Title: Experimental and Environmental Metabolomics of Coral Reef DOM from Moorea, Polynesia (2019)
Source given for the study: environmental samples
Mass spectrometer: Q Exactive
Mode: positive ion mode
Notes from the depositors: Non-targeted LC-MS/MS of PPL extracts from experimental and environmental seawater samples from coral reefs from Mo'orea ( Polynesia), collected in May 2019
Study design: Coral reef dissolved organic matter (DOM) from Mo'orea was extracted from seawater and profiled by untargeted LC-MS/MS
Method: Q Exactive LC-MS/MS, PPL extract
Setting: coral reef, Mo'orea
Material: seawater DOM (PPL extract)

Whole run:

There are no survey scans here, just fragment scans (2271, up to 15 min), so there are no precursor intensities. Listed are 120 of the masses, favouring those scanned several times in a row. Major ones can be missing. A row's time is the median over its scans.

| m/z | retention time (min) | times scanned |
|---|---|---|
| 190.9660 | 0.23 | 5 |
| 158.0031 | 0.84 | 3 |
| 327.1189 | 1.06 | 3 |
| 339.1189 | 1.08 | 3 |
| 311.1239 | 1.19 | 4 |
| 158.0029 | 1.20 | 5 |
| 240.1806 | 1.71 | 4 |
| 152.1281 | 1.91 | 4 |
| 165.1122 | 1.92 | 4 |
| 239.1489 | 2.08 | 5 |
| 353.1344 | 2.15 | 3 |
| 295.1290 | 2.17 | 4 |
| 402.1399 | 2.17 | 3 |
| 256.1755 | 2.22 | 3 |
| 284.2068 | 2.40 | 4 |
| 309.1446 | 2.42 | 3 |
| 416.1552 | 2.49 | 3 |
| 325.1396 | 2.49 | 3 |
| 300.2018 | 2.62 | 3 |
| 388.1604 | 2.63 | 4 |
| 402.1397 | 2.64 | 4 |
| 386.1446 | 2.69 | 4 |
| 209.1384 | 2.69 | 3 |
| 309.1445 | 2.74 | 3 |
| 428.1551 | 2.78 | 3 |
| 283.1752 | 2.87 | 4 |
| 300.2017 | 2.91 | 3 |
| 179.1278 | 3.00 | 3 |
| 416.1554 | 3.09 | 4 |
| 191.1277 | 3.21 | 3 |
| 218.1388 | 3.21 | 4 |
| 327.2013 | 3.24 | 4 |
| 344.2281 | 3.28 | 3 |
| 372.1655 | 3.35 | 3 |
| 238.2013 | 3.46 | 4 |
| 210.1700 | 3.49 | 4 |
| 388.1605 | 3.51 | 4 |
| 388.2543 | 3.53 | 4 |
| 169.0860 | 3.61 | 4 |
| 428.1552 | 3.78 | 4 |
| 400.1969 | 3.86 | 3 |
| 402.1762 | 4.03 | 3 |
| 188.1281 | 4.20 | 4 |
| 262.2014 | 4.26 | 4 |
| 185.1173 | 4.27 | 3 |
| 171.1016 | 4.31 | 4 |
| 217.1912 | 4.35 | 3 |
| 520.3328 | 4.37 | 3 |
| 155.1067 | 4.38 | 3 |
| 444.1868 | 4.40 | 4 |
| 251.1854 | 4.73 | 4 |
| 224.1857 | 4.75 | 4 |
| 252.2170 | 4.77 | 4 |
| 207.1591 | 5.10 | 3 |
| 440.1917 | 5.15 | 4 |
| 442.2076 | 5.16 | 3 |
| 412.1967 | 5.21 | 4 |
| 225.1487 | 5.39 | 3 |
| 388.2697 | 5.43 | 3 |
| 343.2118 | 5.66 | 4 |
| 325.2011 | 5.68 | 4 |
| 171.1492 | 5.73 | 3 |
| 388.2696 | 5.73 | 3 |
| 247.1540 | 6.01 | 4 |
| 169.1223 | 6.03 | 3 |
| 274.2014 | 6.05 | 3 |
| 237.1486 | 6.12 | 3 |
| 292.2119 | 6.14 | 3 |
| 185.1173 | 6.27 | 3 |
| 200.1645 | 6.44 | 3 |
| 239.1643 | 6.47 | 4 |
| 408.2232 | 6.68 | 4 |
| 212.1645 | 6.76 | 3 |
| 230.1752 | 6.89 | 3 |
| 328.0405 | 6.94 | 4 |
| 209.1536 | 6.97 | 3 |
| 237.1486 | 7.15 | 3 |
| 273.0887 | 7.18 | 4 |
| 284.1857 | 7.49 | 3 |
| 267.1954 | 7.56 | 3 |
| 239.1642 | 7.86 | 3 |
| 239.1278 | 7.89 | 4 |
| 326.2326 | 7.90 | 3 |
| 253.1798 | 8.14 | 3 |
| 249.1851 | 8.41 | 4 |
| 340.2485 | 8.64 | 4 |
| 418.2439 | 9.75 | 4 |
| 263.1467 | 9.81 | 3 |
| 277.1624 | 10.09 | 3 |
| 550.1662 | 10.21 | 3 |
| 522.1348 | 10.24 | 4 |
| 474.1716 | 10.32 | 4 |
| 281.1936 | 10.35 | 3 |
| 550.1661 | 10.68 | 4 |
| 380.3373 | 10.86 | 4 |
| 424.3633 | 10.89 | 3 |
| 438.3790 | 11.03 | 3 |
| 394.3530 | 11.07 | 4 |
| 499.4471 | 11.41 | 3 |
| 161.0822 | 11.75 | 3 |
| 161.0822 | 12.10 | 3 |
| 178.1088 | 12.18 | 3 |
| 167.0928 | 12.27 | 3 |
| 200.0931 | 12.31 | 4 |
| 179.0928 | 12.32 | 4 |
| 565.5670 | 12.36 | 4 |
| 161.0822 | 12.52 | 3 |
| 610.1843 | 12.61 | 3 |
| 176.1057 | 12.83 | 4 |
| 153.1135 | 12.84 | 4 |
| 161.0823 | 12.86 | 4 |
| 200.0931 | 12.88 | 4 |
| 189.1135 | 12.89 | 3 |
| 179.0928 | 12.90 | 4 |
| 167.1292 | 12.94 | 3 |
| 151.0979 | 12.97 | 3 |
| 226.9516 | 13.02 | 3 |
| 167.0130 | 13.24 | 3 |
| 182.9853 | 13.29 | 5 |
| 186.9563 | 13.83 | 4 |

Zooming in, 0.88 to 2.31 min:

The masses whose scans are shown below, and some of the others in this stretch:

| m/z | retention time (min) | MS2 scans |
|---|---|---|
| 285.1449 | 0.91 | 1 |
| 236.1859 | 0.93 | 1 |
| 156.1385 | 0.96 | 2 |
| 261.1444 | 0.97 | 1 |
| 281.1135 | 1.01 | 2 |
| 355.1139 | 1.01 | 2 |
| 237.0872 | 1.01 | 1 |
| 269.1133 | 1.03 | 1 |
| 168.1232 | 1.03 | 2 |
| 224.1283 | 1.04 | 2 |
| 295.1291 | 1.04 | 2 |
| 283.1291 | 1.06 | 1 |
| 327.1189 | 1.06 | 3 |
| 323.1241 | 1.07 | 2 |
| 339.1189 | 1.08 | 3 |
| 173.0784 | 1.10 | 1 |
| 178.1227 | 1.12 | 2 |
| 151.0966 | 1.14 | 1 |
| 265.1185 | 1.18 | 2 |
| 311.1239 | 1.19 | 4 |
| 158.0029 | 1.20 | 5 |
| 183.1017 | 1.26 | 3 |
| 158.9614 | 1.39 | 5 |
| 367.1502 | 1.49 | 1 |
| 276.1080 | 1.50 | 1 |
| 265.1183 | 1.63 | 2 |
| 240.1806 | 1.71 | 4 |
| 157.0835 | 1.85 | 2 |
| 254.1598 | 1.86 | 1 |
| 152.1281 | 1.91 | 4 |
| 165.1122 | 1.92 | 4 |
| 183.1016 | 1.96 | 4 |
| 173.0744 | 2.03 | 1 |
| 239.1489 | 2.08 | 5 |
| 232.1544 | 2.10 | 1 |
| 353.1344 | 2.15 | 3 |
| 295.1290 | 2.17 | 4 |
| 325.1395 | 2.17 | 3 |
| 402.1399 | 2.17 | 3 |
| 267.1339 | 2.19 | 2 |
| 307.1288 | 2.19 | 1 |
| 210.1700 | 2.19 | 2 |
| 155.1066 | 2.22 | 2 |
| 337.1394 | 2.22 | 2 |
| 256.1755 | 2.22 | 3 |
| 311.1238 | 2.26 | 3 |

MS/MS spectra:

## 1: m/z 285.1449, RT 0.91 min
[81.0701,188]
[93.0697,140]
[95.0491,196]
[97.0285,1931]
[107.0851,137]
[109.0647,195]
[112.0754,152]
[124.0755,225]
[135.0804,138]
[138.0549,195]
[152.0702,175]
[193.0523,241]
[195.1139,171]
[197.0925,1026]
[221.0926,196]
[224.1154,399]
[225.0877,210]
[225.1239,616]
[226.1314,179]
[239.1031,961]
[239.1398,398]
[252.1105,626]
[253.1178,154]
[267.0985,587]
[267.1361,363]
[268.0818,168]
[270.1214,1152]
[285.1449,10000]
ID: C13H21N2O5+; most likely C13H20N2O5 as [M+H]+. No structure assigned. Confidence 0.96. Likely class: Carboxylic acids and derivatives.
Candidates for C13H20N2O5 [M+H]+, with the chance of each:
  Palythene, CC=CNC1=C(OC)C(=NCC(=O)O)CC(O)(CO)C1: 0.31
  other: 0.69
Fragment ions:
  81.0701 C6H9+
  93.0697 C7H9+
  95.0491 C6H7O+
  97.0285 C5H5O2+
  107.0851 C8H11+
  109.0647 C7H9O+
  112.0754 C6H10NO+
  124.0755 C7H10NO+
  135.0804 C9H11O+
  138.0549 C7H8NO2+
  152.0702 C8H10NO2+
  195.1139 C10H15N2O2+ (C3H6O3 lost)
  197.0925 C9H13N2O3+ (C4H8O2 lost)
  221.0926 C11H13N2O3+
  224.1154 C11H16N2O3+•
  225.0877 C10H13N2O4+ (C3H8O lost)
  225.1239 C11H17N2O3+ (C2H4O2 lost)
  239.1031 C11H15N2O4+ (C2H6O lost)
  239.1398 C12H19N2O3+ (CH2O2 lost)
  252.1105 C12H16N2O4+•
  253.1178 C12H17N2O4+ (CH4O lost)
  270.1214 C12H18N2O5+•
  285.1449 C13H21N2O5+ (precursor)

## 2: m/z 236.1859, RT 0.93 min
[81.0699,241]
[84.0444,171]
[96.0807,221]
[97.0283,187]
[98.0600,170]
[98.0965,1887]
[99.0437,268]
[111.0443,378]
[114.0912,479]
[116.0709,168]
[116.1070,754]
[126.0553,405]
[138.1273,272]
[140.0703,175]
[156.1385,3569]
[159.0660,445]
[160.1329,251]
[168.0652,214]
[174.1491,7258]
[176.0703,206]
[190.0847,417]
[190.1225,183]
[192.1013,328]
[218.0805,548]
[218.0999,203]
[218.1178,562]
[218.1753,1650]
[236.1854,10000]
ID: Ion formula C11H26NO4+; adduct and structure open. Confidence 1.00.
Fragment ions:
  98.0965 C6H12N+
  111.0443 C6H7O2+
  114.0912 C6H12NO+
  116.1070 C6H14NO+
  156.1385 C9H18NO+
  174.1491 C9H20NO2+ (C2H6O2 lost)
  218.1753 C11H24NO3+ (H2O lost)
  236.1854 C11H26NO4+ (precursor)

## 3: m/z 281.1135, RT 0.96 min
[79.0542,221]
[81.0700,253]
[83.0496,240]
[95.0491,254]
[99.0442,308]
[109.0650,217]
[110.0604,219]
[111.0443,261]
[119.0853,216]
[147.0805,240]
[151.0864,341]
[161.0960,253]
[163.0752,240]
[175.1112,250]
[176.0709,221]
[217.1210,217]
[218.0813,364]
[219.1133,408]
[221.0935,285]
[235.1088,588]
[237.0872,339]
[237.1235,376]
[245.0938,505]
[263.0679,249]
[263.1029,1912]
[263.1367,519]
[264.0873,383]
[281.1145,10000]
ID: Ion formula C13H17N2O5+; adduct and structure open. Confidence 0.98.
Fragment ions:
  79.0542 C6H7+
  81.0700 C6H9+
  83.0496 C5H7O+
  95.0491 C6H7O+
  99.0442 C5H7O2+
  109.0650 C7H9O+
  110.0604 C6H8NO+
  111.0443 C6H7O2+
  119.0853 C9H11+
  147.0805 C10H11O+
  151.0864 C8H11N2O+
  161.0960 C11H13O+
  163.0752 C10H11O2+
  175.1112 C12H15O+
  176.0709 C10H10NO2+
  218.0813 C12H12NO3+ (CH5NO2 lost)
  219.1133 C12H15N2O2+ (CH2O3 lost)
  235.1088 C12H15N2O3+ (CH2O2 lost)
  237.0872 C11H13N2O4+ (C2H4O lost)
  237.1235 C12H17N2O3+ (CO2 lost)
  263.1029 C13H15N2O4+ (H2O lost)
  264.0873 C13H14NO5+ (NH3 lost)
  281.1145 C13H17N2O5+ (precursor)

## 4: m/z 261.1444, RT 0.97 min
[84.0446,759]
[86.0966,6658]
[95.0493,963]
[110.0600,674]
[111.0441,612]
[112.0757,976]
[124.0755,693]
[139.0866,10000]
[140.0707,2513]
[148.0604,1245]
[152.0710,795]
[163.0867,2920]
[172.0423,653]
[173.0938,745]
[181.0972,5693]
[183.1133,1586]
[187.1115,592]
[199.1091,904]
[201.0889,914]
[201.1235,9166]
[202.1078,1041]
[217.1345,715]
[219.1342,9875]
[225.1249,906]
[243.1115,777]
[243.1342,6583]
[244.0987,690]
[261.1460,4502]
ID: C11H21N2O5+; most likely C11H20N2O5 as [M+H]+. No structure assigned. Confidence 0.97. Likely class: Carboxylic acids and derivatives.
Fragment ions:
  84.0446 C4H6NO+
  86.0966 C5H12N+
  95.0493 C6H7O+
  110.0600 C6H8NO+
  111.0441 C6H7O2+
  112.0757 C6H10NO+
  124.0755 C7H10NO+
  139.0866 C7H11N2O+
  140.0707 C7H10NO2+
  148.0604 C5H10NO4+
  152.0710 C8H10NO2+
  163.0867 C9H11N2O+
  181.0972 C9H13N2O2+
  183.1133 C9H15N2O2+ (C2H6O3 lost)
  201.1235 C9H17N2O3+ (C2H4O2 lost)
  202.1078 C9H16NO4+ (C2H5NO lost)
  219.1342 C9H19N2O4+ (C2H2O lost)
  243.1342 C11H19N2O4+ (H2O lost)
  261.1460 C11H21N2O5+ (precursor)

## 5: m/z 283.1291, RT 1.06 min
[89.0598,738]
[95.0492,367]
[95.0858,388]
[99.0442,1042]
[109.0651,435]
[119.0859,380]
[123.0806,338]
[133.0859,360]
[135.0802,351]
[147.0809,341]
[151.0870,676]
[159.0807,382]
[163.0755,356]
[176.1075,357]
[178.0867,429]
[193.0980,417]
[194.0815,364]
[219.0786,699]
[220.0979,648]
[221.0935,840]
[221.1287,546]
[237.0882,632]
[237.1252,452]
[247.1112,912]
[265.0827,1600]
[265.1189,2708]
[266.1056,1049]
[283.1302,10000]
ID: Ion formula C13H19N2O5+; adduct and structure open. Confidence 0.91.
Fragment ions:
  89.0598 C4H9O2+
  95.0492 C6H7O+
  95.0858 C7H11+
  99.0442 C5H7O2+
  109.0651 C7H9O+
  119.0859 C9H11+
  123.0806 C8H11O+
  133.0859 C6H13O3+
  135.0802 C9H11O+
  147.0809 C10H11O+
  151.0870 C8H11N2O+
  159.0807 C11H11O+
  163.0755 C10H11O2+
  176.1075 C11H14NO+
  178.0867 C10H12NO2+
  193.0980 C10H13N2O2+ (C3H6O3 lost)
  194.0815 C10H12NO3+ (C3H7NO2 lost)
  220.0979 C12H14NO3+ (CH5NO2 lost)
  221.1287 C12H17N2O2+ (CH2O3 lost)
  265.1189 C13H17N2O4+ (H2O lost)
  283.1302 C13H19N2O5+ (precursor)

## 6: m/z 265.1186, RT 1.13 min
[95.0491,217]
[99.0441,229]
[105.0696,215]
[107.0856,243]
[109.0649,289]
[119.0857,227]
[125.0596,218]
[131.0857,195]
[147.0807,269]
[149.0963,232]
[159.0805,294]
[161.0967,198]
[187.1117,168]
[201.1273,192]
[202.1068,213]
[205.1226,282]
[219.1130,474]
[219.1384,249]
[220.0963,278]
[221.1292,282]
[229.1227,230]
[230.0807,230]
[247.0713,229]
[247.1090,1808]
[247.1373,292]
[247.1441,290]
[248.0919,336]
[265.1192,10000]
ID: Ion formula C13H17N2O4+; adduct and structure open. Confidence 0.99.
Fragment ions:
  95.0491 C6H7O+
  99.0441 C5H7O2+
  105.0696 C8H9+
  107.0856 C8H11+
  109.0649 C7H9O+
  119.0857 C9H11+
  125.0596 C7H9O2+
  131.0857 C10H11+
  147.0807 C10H11O+
  149.0963 C10H13O+
  159.0805 C11H11O+
  161.0967 C11H13O+
  219.1130 C12H15N2O2+ (CH2O2 lost)
  220.0963 C12H14NO3+ (CH3NO lost)
  221.1292 C12H17N2O2+ (CO2 lost)
  230.0807 C13H12NO3+ (H2O + NH3 lost)
  248.0919 C13H14NO4+ (NH3 lost)
  265.1192 C13H17N2O4+ (precursor)

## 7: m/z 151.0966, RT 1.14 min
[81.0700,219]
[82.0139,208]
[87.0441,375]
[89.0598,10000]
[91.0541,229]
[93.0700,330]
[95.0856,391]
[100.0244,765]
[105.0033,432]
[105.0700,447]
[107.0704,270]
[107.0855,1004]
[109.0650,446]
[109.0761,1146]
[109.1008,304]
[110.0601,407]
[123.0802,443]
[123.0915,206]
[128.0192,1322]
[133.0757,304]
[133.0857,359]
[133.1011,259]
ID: Likely Triethylene glycol, OCCOCCOCCO (C6H14O4, [M+H]+). Confidence 0.80. Likely class: Organooxygen compounds.
Candidates for C6H14O4 [M+H]+, with the chance of each:
  Triethylene glycol, OCCOCCOCCO: 0.80
  other: 0.20
Fragment ions:
  89.0598 C4H9O2+ (C2H6O2 lost)

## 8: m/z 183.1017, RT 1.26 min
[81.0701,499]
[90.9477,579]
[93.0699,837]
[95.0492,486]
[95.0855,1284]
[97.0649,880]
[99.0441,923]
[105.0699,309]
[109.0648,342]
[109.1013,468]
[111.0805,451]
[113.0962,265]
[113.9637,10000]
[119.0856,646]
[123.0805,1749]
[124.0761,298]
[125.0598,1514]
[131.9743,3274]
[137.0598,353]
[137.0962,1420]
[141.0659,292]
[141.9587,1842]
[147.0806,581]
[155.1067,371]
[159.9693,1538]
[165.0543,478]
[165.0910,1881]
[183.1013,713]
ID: C10H15O3+; most likely C10H14O3 as [M+H]+. No structure assigned. Some main peaks are unassigned, so the spectrum may be mixed.

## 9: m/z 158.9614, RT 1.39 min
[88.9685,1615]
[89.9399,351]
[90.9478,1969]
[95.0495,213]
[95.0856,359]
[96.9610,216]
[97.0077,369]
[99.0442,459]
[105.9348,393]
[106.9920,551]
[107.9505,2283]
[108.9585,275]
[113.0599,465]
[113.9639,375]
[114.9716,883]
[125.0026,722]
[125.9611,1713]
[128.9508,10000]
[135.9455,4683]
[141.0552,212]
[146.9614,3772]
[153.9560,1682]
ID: Likely salt cluster ion. Confidence 0.80.

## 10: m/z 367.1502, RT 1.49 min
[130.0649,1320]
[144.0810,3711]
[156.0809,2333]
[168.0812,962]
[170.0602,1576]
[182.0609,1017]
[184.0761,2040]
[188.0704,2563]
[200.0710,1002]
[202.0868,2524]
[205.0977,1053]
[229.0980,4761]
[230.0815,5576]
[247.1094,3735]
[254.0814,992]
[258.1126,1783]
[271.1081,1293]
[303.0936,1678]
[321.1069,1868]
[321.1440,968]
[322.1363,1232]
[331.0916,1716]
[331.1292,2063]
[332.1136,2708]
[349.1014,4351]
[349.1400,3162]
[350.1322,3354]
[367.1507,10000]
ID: Mass differences fit H2O to 349.1400, H2O + NH3 to 332.1136, 2 H2O to 331.1292, C6H10O5 to 205.0977. Small ions: 168.0812 C12H10N+, 156.0809 C11H10N+, 144.0810 C10H10N+, 130.0649 C9H8N+. Commonly read as 130.0649 (indole methylene), though other structures fit.

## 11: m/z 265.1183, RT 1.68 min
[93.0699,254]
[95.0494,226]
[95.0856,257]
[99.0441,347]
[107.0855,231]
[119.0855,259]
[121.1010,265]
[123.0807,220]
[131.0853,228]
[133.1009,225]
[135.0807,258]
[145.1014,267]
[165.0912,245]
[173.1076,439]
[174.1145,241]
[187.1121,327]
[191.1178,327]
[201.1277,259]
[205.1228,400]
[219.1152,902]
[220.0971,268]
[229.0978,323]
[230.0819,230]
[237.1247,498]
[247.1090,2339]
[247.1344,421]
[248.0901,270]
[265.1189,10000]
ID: Ion formula C13H17N2O4+; adduct and structure open.

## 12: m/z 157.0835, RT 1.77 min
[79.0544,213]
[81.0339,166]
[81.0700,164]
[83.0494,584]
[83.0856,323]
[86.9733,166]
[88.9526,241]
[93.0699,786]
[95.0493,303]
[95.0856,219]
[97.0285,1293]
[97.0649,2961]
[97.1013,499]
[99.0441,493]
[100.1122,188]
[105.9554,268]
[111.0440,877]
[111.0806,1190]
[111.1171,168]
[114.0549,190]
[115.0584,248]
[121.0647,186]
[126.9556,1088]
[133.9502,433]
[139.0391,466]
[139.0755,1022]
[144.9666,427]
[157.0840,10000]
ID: Ion formula C6H14NaO3+; adduct and structure open. This ion alone may not settle the call.

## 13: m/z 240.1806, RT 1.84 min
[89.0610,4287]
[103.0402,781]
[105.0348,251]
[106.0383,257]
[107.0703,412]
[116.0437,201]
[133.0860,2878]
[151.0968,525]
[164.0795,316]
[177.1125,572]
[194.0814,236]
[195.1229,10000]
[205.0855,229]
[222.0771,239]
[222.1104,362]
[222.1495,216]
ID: C10H26NO5+; most likely C10H22O5 as [M+NH4]+. No structure assigned. A better scan would help confirm this. Confidence 0.82.
Fragment ions:
  107.0703 C4H11O3+
  151.0968 C6H15O4+ (C4H11NO lost)
  177.1125 C8H17O4+
  195.1229 C8H19O5+ (C2H7N lost)

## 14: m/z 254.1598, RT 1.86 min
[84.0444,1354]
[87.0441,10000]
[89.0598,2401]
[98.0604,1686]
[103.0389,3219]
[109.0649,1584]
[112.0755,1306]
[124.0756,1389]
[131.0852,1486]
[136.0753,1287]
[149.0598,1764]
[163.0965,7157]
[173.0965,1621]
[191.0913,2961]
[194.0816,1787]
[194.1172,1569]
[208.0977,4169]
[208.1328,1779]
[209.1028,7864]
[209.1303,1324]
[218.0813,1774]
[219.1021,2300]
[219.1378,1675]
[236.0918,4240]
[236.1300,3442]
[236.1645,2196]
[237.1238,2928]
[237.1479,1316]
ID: C10H24NO6+; most likely C10H20O6 as [M+NH4]+. No structure assigned. Confidence 0.74.
Fragment ions:
  87.0441 C4H7O2+
  89.0598 C4H9O2+
  103.0389 C4H7O3+
  109.0649 C7H9O+
  163.0965 C7H15O4+ (C3H9NO2 lost)
  191.0913 C8H15O5+
  209.1028 C8H17O6+ (C2H7N lost)

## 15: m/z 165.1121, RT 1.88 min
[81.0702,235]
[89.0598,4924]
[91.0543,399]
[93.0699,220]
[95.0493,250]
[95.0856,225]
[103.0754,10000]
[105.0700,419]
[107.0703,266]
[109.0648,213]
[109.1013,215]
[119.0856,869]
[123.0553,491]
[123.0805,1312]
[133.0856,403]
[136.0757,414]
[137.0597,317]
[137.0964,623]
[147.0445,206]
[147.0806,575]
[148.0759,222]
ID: [M+H]+ of C7H16O4; a weak lead is Triethylene glycol monomethyl ether, COCCOCCOCCO or something close to it. Confidence 0.51.
Candidates for C7H16O4 [M+H]+, with the chance of each:
  Triethylene glycol monomethyl ether, COCCOCCOCCO: 0.10
  other: 0.90
Fragment ions:
  89.0598 C4H9O2+ (C3H8O2 lost)
  103.0754 C5H11O2+ (C2H6O2 lost)
  133.0856 C6H13O3+ (CH4O lost)

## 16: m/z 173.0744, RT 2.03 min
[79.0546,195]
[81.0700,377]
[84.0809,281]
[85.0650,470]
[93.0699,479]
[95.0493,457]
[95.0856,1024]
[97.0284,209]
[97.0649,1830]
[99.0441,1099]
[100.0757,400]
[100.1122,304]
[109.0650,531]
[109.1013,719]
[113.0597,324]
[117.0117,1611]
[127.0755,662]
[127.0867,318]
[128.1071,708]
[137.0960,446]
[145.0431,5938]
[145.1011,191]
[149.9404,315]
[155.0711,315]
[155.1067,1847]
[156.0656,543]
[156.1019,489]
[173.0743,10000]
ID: C7H13N2OS+; most likely C7H12N2OS as [M+H]+. No structure assigned. Confidence 0.76.
Fragment ions:
  81.0700 C6H9+ (CH4N2OS lost)
  84.0809 C5H10N+ (C2H3NOS lost)
  85.0650 C5H9O+ (C2H4N2S lost)
  93.0699 C7H9+ (H4N2OS lost)
  95.0493 C6H7O+ (CH6N2S lost)
  95.0856 C7H11+ (H2N2OS lost)
  97.0649 C6H9O+ (CH4N2S lost)
  100.0757 C5H10NO+ (C2H3NS lost)
  109.0650 C7H9O+ (H4N2S lost)
  117.0117 C3H5N2OS+ (C4H8 lost)
  127.0867 C6H11N2O+ (CH2S lost)
  145.0431 C5H9N2OS+ (C2H4 lost)
  173.0743 C7H13N2OS+ (precursor)

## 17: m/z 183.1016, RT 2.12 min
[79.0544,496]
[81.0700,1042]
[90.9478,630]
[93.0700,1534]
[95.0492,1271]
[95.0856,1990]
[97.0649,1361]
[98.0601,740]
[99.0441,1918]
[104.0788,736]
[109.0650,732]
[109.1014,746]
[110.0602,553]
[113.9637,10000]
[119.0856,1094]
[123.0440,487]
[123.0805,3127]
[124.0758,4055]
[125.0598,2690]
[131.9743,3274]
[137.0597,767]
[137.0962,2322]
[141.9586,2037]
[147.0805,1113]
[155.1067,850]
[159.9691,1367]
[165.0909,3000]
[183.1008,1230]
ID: C10H15O3+; most likely C10H14O3 as [M+H]+. No structure assigned. Confidence 0.77.
Fragment ions:
  79.0544 C6H7+
  81.0700 C6H9+
  93.0700 C7H9+ (C3H6O3 lost)
  95.0492 C6H7O+ (C4H8O2 lost)
  95.0856 C7H11+ (C3H4O3 lost)
  97.0649 C6H9O+ (C4H6O2 lost)
  99.0441 C5H7O2+ (C5H8O lost)
  109.0650 C7H9O+ (C3H6O2 lost)
  109.1014 C8H13+ (C2H2O3 lost)
  119.0856 C9H11+ (CH2O2 + H2O lost)
  123.0440 C7H7O2+ (C3H8O lost)
  123.0805 C8H11O+ (C2H4O2 lost)
  125.0598 C7H9O2+ (C3H6O lost)
  137.0597 C8H9O2+ (C2H6O lost)
  137.0962 C9H13O+ (CH2O2 lost)
  147.0805 C10H11O+ (2 H2O lost)
  155.1067 C9H15O2+ (CO lost)
  165.0909 C10H13O2+ (H2O lost)
  183.1008 C10H15O3+ (precursor)

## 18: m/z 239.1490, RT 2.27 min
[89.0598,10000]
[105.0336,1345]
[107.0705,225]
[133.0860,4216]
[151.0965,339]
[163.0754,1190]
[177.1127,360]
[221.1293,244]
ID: Likely pentaethylene glycol, OCCOCCOCCOCCOCCO (C10H22O6, [M+H]+). Confidence 0.83. Likely class: Organooxygen compounds.
Candidates for C10H22O6 [M+H]+, with the chance of each:
  pentaethylene glycol, OCCOCCOCCOCCOCCO: 0.83
  other: 0.17
Fragment ions:
  89.0598 C4H9O2+
  105.0336 C7H5O+
  133.0860 C6H13O3+

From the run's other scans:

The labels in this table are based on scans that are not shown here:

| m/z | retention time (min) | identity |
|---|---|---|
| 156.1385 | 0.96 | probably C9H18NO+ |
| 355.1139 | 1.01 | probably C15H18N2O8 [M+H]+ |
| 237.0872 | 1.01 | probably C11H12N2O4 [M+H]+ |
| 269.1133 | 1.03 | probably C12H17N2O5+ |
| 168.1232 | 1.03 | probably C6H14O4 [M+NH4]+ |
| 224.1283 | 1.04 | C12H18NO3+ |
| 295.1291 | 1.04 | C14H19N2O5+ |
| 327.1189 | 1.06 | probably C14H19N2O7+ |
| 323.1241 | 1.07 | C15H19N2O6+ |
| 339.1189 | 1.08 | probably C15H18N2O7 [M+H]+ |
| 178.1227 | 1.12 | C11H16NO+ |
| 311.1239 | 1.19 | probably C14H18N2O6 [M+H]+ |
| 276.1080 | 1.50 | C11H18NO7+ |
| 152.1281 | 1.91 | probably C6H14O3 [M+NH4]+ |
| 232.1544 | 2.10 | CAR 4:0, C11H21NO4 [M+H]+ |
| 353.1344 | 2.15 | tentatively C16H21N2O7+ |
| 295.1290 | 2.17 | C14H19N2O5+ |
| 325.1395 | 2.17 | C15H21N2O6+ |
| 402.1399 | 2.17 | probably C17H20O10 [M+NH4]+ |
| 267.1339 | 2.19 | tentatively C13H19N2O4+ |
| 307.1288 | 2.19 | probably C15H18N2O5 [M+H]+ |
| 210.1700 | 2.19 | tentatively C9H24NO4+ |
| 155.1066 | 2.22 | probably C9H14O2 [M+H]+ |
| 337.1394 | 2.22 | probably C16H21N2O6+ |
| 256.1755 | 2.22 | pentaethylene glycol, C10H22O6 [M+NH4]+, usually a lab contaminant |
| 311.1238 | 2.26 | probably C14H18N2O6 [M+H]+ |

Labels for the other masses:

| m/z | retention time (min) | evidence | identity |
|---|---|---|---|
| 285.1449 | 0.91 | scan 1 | probably C13H20N2O5 [M+H]+ |
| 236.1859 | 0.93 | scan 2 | C11H26NO4+ |
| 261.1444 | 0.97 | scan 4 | probably C11H20N2O5 [M+H]+ |
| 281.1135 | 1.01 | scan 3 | C13H17N2O5+ |
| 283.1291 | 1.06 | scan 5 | C13H19N2O5+ |
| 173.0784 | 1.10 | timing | probably [M+Na]+ of the molecule that gives 151.0966 (likely Triethylene glycol), usually a lab contaminant |
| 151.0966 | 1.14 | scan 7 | likely Triethylene glycol, C6H14O4 [M+H]+, usually a lab contaminant |
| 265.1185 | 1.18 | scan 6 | C13H17N2O4+ |
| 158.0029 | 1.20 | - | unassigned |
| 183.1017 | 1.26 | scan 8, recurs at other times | probably C10H14O3 [M+H]+ (the spectrum may be mixed) (perhaps background, or a peak's tail) |
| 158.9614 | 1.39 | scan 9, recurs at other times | probably a salt cluster ion (perhaps background, or a peak's tail) |
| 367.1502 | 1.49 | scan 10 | unassigned |
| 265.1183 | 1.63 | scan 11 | probably C13H17N2O4+ |
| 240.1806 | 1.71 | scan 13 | probably C10H22O5 [M+NH4]+ |
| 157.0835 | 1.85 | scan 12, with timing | probably [M+Na]+ of the molecule that gives 152.1281 (C6H14O3) |
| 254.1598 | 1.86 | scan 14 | probably C10H20O6 [M+NH4]+ |
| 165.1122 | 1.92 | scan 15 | tentatively Triethylene glycol monomethyl ether or an isomer, C7H16O4 [M+H]+, usually a lab contaminant |
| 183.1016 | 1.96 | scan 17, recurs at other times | probably C10H14O3 [M+H]+ (perhaps background, or a peak's tail) |
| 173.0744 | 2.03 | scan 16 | probably C7H12N2OS [M+H]+ |
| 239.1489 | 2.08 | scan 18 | likely pentaethylene glycol, C10H22O6 [M+H]+, usually a lab contaminant |

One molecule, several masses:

- At 1.14 min, 2 masses probably come from one molecule, likely Triethylene glycol (C6H14O4), usually a lab contaminant: 151.0966 [M+H]+ and 173.0784 [M+Na]+.
- At 1.91 min, 2 masses probably come from one molecule, C6H14O3: 152.1281 [M+NH4]+ and 157.0835 [M+Na]+.